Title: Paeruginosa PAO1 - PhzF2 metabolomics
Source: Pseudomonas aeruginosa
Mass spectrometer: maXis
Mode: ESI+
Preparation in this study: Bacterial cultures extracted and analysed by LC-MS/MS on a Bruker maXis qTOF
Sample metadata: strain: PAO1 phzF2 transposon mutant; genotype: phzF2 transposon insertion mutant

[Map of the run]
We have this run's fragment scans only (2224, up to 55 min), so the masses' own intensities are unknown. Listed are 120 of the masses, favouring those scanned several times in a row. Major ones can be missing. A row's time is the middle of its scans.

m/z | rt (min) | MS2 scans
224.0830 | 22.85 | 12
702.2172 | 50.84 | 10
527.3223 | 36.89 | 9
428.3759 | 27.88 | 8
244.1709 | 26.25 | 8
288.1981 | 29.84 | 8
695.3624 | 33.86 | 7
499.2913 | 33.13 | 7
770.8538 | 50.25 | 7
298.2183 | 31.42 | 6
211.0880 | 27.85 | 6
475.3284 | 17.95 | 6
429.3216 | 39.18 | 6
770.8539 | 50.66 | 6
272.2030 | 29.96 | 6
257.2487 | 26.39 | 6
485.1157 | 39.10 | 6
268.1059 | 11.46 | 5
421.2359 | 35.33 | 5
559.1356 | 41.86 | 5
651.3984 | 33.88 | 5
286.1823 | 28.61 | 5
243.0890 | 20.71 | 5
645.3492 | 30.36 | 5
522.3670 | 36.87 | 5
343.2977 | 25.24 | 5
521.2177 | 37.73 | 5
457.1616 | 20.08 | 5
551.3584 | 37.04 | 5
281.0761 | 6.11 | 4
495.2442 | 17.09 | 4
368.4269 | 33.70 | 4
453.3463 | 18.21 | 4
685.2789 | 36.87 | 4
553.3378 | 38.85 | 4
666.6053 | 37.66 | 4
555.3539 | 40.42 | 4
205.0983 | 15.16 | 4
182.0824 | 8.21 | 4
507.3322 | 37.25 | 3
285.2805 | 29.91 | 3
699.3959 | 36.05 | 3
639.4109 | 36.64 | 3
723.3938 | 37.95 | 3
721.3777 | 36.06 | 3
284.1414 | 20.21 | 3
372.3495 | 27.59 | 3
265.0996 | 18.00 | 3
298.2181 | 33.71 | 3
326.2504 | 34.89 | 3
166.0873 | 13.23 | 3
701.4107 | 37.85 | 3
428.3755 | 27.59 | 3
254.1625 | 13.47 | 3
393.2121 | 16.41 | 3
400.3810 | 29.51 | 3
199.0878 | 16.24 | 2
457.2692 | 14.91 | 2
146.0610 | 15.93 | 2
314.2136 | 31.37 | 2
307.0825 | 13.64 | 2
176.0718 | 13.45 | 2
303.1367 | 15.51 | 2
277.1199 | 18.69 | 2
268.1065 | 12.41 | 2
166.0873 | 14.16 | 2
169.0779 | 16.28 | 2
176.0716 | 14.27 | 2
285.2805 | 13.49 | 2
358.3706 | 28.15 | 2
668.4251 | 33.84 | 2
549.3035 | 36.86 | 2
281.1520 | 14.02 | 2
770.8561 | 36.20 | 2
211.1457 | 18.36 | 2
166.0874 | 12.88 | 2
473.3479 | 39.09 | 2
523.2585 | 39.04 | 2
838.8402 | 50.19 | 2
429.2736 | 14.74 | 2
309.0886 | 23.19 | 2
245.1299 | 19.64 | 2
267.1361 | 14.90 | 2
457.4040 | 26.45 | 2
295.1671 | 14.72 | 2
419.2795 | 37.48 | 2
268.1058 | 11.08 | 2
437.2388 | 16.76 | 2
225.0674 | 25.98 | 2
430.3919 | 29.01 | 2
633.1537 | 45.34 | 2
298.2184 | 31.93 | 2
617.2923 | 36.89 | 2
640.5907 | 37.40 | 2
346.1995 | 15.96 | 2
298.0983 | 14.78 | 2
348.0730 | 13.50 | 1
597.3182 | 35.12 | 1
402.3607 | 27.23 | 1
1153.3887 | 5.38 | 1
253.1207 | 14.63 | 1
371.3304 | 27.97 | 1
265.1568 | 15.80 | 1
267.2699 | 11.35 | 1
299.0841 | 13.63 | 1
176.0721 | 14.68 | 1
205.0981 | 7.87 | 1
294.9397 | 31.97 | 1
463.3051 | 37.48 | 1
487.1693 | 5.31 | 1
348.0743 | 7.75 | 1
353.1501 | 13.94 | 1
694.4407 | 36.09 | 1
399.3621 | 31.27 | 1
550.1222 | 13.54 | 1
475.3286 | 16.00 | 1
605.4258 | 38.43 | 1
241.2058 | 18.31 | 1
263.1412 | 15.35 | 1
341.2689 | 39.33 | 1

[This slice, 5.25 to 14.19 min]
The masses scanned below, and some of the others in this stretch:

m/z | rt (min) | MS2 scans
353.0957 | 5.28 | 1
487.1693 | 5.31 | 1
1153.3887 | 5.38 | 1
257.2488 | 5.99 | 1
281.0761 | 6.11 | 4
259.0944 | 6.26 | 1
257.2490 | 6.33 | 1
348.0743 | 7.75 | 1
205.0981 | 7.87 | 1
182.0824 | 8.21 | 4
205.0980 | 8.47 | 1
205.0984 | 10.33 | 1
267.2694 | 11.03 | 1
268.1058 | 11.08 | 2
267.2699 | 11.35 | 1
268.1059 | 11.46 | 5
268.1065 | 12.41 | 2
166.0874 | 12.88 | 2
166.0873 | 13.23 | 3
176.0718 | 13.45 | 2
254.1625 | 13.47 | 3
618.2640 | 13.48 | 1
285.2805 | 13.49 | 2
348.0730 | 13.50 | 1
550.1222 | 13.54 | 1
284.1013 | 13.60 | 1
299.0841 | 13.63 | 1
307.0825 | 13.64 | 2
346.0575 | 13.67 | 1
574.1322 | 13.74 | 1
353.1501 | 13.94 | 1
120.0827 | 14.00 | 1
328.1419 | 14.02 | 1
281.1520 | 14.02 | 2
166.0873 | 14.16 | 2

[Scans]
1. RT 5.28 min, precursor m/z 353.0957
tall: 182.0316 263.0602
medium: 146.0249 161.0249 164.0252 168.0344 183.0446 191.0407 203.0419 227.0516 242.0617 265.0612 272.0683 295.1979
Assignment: Losses from the precursor: C6H10O5 to 191.0407. Formula candidates: C16H15F2N2O5+ 0.53. The first would be C16H14F2N2O5 as [M+H]+. Under C16H15F2N2O5+: assigned product ions: 203.0419 C11H5F2N2+, 191.0407 C10H5F2N2+. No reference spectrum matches.

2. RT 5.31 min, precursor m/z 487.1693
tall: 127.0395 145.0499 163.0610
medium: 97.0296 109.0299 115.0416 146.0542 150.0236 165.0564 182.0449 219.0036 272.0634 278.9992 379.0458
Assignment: Ion formula C18H31O15+; adduct and structure open. Likely class: Organooxygen compounds.
Peak formulas, by exact mass: 165.0564 = C9H9O3+; 163.0610 = C6H11O5+; 145.0499 = C6H9O4+; 127.0395 = C6H7O3+; 109.0299 = C6H5O2+; 97.0296 = C5H5O2+

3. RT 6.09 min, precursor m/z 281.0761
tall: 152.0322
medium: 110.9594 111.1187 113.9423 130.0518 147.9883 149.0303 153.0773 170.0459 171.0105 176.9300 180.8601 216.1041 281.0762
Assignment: Ion formula probably C10H14N2NaO6+. This ion alone may not settle the call.
Peak formulas, by exact mass: 281.0762 = precursor; 170.0459 = C7H8NO4+; 152.0322 = C5H7NNaO3+; 147.9883 = C3H2NO6+

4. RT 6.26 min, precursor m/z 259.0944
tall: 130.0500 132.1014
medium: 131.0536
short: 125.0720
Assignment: Ion formula C10H15N2O6+; adduct and structure open.
Peak formulas, by exact mass: 130.0500 = C5H8NO3+; 125.0720 = C6H9N2O+

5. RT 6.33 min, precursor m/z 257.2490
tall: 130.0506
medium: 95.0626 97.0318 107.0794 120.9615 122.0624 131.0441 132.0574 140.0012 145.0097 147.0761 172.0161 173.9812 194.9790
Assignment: No confident formula. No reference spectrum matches.

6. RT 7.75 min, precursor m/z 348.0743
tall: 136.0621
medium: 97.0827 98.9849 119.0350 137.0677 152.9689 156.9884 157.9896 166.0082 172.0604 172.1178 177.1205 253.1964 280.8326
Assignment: adenosine 5'-monophosphate, Nc1ncnc2c1ncn2C1OC(COP(=O)(O)O)C(O)C1O or a close isomer (C10H14N5O7P, [M+H]+).

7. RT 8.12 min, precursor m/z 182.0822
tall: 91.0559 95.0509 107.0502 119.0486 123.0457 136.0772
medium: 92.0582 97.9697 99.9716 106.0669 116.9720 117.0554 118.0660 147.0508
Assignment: Losses from the precursor: CH2O2 + H2O to 118.0660, C2H5NO2 to 107.0502. No confident formula. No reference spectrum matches.

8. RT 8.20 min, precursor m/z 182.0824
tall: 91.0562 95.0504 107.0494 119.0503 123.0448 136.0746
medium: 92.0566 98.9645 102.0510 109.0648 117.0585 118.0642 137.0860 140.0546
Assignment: [M+H]+ of C9H11NO3; best candidate, uncertain: Tyrosine, NC(Cc1ccc(O)cc1)C(=O)O. A better scan would help confirm this.
Possible structures for C9H11NO3 [M+H]+ (probability): Tyrosine, NC(Cc1ccc(O)cc1)C(=O)O: 0.57; not listed: 0.43
Peak formulas, by exact mass: 136.0746 = C8H10NO+; 123.0448 = C7H7O2+; 119.0503 = C8H7O+; 118.0642 = C8H8N+; 109.0648 = C7H9O+; 107.0494 = C7H7O+; 95.0504 = C6H7O+

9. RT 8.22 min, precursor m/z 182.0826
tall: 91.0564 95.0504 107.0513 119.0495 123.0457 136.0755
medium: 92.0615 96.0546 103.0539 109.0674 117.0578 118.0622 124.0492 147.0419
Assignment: Losses from the precursor: CH2O2 to 136.0755. No confident formula. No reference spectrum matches.

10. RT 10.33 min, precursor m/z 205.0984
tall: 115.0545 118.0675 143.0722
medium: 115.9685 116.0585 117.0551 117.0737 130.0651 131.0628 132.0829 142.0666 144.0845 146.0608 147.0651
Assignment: Losses from the precursor: C2H5NO2 to 130.0651. No confident formula. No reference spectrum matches.

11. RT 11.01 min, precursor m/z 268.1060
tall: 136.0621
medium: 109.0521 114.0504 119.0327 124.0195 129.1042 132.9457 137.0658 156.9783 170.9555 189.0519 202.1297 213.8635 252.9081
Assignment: Tentatively Adenosine, Nc1ncnc2c1ncn2C1OC(CO)C(O)C1O or a related isomer (C10H13N5O4, [M+H]+).
Possible structures for C10H13N5O4 [M+H]+ (probability): Adenosine, Nc1ncnc2c1ncn2C1OC(CO)C(O)C1O: 0.17; 2-(hydroxymethyl)-5-(2-imino-1H-purin-9-yl)oxolane-3,4-diol, N=c1nc2c(c[nH]1)ncn2C1OC(CO)C(O)C1O: 0.07; not listed: 0.76
Peak formulas, by exact mass: 136.0621 = C5H6N5+

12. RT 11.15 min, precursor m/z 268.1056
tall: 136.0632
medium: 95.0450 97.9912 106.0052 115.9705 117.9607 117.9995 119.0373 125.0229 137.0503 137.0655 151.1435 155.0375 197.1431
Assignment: [M+H]+ of C10H13N5O4; best candidate, uncertain: Adenosine, Nc1ncnc2c1ncn2C1OC(CO)C(O)C1O.
Possible structures for C10H13N5O4 [M+H]+ (probability): Adenosine, Nc1ncnc2c1ncn2C1OC(CO)C(O)C1O: 0.69; not listed: 0.31
Peak formulas, by exact mass: 125.0229 = C6H5O3+

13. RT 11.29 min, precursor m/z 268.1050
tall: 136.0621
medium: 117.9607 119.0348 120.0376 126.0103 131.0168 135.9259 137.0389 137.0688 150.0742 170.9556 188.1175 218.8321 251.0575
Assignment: Tentatively Adenosine, Nc1ncnc2c1ncn2C1OC(CO)C(O)C1O or a related isomer (C10H13N5O4, [M+H]+). Likely class: Purine nucleosides.
Possible structures for C10H13N5O4 [M+H]+ (probability): Adenosine, Nc1ncnc2c1ncn2C1OC(CO)C(O)C1O: 0.23; 2-(hydroxymethyl)-5-(2-imino-1H-purin-9-yl)oxolane-3,4-diol, N=c1nc2c(c[nH]1)ncn2C1OC(CO)C(O)C1O: 0.03; not listed: 0.74
Peak formulas, by exact mass: 136.0621 = C5H6N5+

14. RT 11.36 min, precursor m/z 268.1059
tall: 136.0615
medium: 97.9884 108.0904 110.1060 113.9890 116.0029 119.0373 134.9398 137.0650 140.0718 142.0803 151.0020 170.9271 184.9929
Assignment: Tentatively Adenosine, Nc1ncnc2c1ncn2C1OC(CO)C(O)C1O or a related isomer (C10H13N5O4, [M+H]+). A better scan would help confirm this.
Possible structures for C10H13N5O4 [M+H]+ (probability): Adenosine, Nc1ncnc2c1ncn2C1OC(CO)C(O)C1O: 0.24; not listed: 0.76
Peak formulas, by exact mass: 140.0718 = C7H10NO2+; 136.0615 = C5H6N5+; 97.9884 = C3NO3+

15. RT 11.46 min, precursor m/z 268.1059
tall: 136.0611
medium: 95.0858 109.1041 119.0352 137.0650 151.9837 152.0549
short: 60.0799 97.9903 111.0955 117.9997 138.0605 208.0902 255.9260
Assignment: [M+H]+ of C10H13N5O4, probably Adenosine, Nc1ncnc2c1ncn2C1OC(CO)C(O)C1O.
Possible structures for C10H13N5O4 [M+H]+ (probability): Adenosine, Nc1ncnc2c1ncn2C1OC(CO)C(O)C1O: 0.72; not listed: 0.28
Peak formulas, by exact mass: 95.0858 = C7H11+; 60.0799 = C3H10N+

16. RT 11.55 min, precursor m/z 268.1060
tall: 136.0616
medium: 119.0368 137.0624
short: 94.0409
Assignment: [M+H]+ of C10H13N5O4, probably Adenosine, Nc1ncnc2c1ncn2C1OC(CO)C(O)C1O.
Possible structures for C10H13N5O4 [M+H]+ (probability): Adenosine, Nc1ncnc2c1ncn2C1OC(CO)C(O)C1O: 0.73; not listed: 0.27
Peak formulas, by exact mass: 136.0616 = C5H6N5+ protonated adenine; 94.0409 = C4H4N3+

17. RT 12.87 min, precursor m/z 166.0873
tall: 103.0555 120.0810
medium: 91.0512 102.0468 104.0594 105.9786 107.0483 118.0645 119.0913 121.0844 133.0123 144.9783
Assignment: [M+H]+ of C9H11NO2; best candidate, uncertain: Phenylalanine, NC(Cc1ccccc1)C(=O)O.
Possible structures for C9H11NO2 [M+H]+ (probability): Phenylalanine, NC(Cc1ccccc1)C(=O)O: 0.66; not listed: 0.34
Peak formulas, by exact mass: 120.0810 = C8H10N+; 118.0645 = C8H8N+; 107.0483 = C7H7O+; 103.0555 = C8H7+

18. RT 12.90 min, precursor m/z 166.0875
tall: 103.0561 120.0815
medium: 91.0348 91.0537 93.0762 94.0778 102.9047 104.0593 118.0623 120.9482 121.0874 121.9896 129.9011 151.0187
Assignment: Ion formula C9H12NO2+; adduct and structure open. A better scan would help confirm this.

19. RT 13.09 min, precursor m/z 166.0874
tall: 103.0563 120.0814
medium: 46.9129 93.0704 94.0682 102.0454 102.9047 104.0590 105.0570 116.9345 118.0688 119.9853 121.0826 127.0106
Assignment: Ion formula probably C9H12NO2+. A better scan would help confirm this. Some main peaks are unassigned, so the spectrum may be mixed.

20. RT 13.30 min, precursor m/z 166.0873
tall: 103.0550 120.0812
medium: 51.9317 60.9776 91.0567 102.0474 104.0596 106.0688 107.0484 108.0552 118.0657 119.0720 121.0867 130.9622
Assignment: [M+H]+ of C9H11NO2; best candidate, uncertain: Phenylalanine, NC(Cc1ccccc1)C(=O)O.
Possible structures for C9H11NO2 [M+H]+ (probability): Phenylalanine, NC(Cc1ccccc1)C(=O)O: 0.65; not listed: 0.35
Peak formulas, by exact mass: 120.0812 = C8H10N+; 118.0657 = C8H8N+; 107.0484 = C7H7O+; 103.0550 = C8H7+

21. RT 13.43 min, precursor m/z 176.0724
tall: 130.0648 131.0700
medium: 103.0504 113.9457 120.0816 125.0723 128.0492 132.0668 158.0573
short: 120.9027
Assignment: Likely formula C10H9NO2 ([M+H]+, ion C10H10NO2+). A better scan would help confirm this.
Possible structures for C10H9NO2 [M+H]+ (probability): 4-hydroxy-3-methyl-1H-quinolin-2-one, Cc1c(O)c2ccccc2[nH]c1=O: 0.15; not listed: 0.85
Peak formulas, by exact mass: 130.0648 = C9H8N+; 128.0492 = C9H6N+; 120.0816 = C8H10N+

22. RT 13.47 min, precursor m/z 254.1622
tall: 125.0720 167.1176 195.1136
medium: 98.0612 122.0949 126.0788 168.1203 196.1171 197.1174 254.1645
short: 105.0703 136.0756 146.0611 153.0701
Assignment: Likely formula C11H19N5O2 ([M+H]+, ion C11H20N5O2+). Likely class: Carboxylic acids and derivatives.
Possible structures for C11H19N5O2 [M+H]+ (probability): Verpacamide A, NC(N)=NCCCC1NC(=O)C2CCCN2C1=O: 0.56; not listed: 0.44
Peak formulas, by exact mass: 195.1136 = C10H15N2O2+; 167.1176 = C9H15N2O+; 146.0611 = C9H8NO+; 136.0756 = C8H10NO+; 125.0720 = C6H9N2O+; 105.0703 = C8H9+; 98.0612 = C5H8NO+

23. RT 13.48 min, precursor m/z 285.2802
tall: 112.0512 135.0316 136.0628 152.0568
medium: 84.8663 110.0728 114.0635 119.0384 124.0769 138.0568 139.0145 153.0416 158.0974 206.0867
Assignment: No confident formula. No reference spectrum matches.

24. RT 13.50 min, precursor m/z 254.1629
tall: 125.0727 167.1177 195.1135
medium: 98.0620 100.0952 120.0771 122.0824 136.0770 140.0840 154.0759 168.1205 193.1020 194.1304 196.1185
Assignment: Tentatively Verpacamide A, NC(N)=NCCCC1NC(=O)C2CCCN2C1=O or a related isomer (C11H19N5O2, [M+H]+). A better scan would help confirm this.
Peak formulas, by exact mass: 195.1135 = C10H15N2O2+; 194.1304 = C10H16N3O+; 167.1177 = C9H15N2O+; 136.0770 = C8H10NO+; 120.0771 = C3H10N3O2+

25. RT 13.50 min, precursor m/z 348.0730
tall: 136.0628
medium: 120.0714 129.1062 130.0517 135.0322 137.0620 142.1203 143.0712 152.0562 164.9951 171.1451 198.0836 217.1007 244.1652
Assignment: Likely formula C10H14N5O7P ([M+H]+, ion C10H15N5O7P+).
Possible structures for C10H14N5O7P [M+H]+ (probability): 2'-Adenylic acid, Nc1ncnc2c1ncn2C1OC(CO)C(O)C1OP(=O)(O)O: 0.07; adenosine 5'-monophosphate, Nc1ncnc2c1ncn2C1OC(COP(=O)(O)O)C(O)C1O: 0.05; not listed: 0.88
Peak formulas, by exact mass: 143.0712 = C7H11O3+

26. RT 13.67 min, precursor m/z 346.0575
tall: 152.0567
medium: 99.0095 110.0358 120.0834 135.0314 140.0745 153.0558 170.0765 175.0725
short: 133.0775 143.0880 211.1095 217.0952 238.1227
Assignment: Likely formula C10H12N5O7P ([M+H]+, ion C10H13N5O7P+). Likely class: Purine nucleotides.
Peak formulas, by exact mass: 217.0952 = C7H13N4O4+; 175.0725 = C6H11N2O4+; 133.0775 = C8H9N2+

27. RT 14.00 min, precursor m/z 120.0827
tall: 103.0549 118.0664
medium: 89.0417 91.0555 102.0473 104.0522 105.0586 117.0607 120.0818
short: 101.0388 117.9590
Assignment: Ion formula C8H10N+; adduct and structure open.
Peak formulas, by exact mass: 120.0818 = precursor; 103.0549 = C8H7+; 91.0555 = C7H7+

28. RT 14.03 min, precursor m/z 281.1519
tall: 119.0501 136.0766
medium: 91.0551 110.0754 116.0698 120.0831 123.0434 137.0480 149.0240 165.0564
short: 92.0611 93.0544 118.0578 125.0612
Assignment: Likely formula C14H20N2O4 ([M+H]+, ion C14H21N2O4+). Likely class: Carboxylic acids and derivatives.
Possible structures for C14H20N2O4 [M+H]+ (probability): Val-Tyr, CC(C)C(N)C(=O)NC(Cc1ccc(O)cc1)C(=O)O: 0.07; 2-(5-aminopentanoylamino)-3-(4-hydroxyphenyl)propanoic acid, NCCCCC(=O)NC(Cc1ccc(O)cc1)C(=O)O: 0.03; not listed: 0.90
Peak formulas, by exact mass: 165.0564 = C9H9O3+; 149.0240 = C8H5O3+; 136.0766 = C8H10NO+; 125.0612 = C7H9O2+; 123.0434 = C7H7O2+; 119.0501 = C8H7O+; 116.0698 = C5H10NO2+; 93.0544 = C3H9O3+; 91.0551 = C7H7+

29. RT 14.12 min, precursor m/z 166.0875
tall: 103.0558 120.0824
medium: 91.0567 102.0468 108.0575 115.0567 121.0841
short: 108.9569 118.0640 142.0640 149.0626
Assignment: [M+H]+ of C9H11NO2; best candidate, uncertain: Phenylalanine, NC(Cc1ccccc1)C(=O)O.
Possible structures for C9H11NO2 [M+H]+ (probability): Phenylalanine, NC(Cc1ccccc1)C(=O)O: 0.65; not listed: 0.35
Peak formulas, by exact mass: 120.0824 = C8H10N+; 118.0640 = C8H8N+; 103.0558 = C8H7+

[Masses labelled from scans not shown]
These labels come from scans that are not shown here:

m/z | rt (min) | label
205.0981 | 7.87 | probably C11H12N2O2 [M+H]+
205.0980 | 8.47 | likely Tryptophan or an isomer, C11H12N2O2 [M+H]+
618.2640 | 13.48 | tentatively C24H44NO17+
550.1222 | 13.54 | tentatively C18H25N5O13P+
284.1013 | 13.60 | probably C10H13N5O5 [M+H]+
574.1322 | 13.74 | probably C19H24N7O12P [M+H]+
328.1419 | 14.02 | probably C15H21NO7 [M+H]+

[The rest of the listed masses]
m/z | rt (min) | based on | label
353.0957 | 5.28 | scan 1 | no label
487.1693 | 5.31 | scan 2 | C18H31O15+
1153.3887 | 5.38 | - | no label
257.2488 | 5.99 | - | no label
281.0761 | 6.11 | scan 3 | tentatively C10H14N2NaO6+
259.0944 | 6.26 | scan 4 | C10H15N2O6+
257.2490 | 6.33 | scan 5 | no label
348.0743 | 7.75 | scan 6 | adenosine 5'-monophosphate or an isomer, C10H14N5O7P [M+H]+
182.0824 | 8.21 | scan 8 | tentatively Tyrosine, C9H11NO3 [M+H]+
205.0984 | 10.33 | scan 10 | no label
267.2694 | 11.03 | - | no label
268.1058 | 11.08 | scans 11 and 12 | tentatively Adenosine or an isomer, C10H13N5O4 [M+H]+
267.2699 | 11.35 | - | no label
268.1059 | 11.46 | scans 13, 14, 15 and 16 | likely Adenosine, C10H13N5O4 [M+H]+
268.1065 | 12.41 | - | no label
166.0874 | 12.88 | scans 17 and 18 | tentatively Phenylalanine, C9H11NO2 [M+H]+
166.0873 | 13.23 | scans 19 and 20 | tentatively Phenylalanine, C9H11NO2 [M+H]+
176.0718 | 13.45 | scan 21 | probably C10H9NO2 [M+H]+
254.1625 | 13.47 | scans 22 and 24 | tentatively Verpacamide A or an isomer, C11H19N5O2 [M+H]+
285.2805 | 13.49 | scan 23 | no label
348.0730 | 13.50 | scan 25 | probably C10H14N5O7P [M+H]+
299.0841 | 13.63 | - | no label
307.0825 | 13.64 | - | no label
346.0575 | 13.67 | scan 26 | probably C10H12N5O7P [M+H]+
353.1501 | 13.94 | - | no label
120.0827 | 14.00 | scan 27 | C8H10N+
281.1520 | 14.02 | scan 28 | probably C14H20N2O4 [M+H]+
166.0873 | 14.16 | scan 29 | tentatively Phenylalanine, C9H11NO2 [M+H]+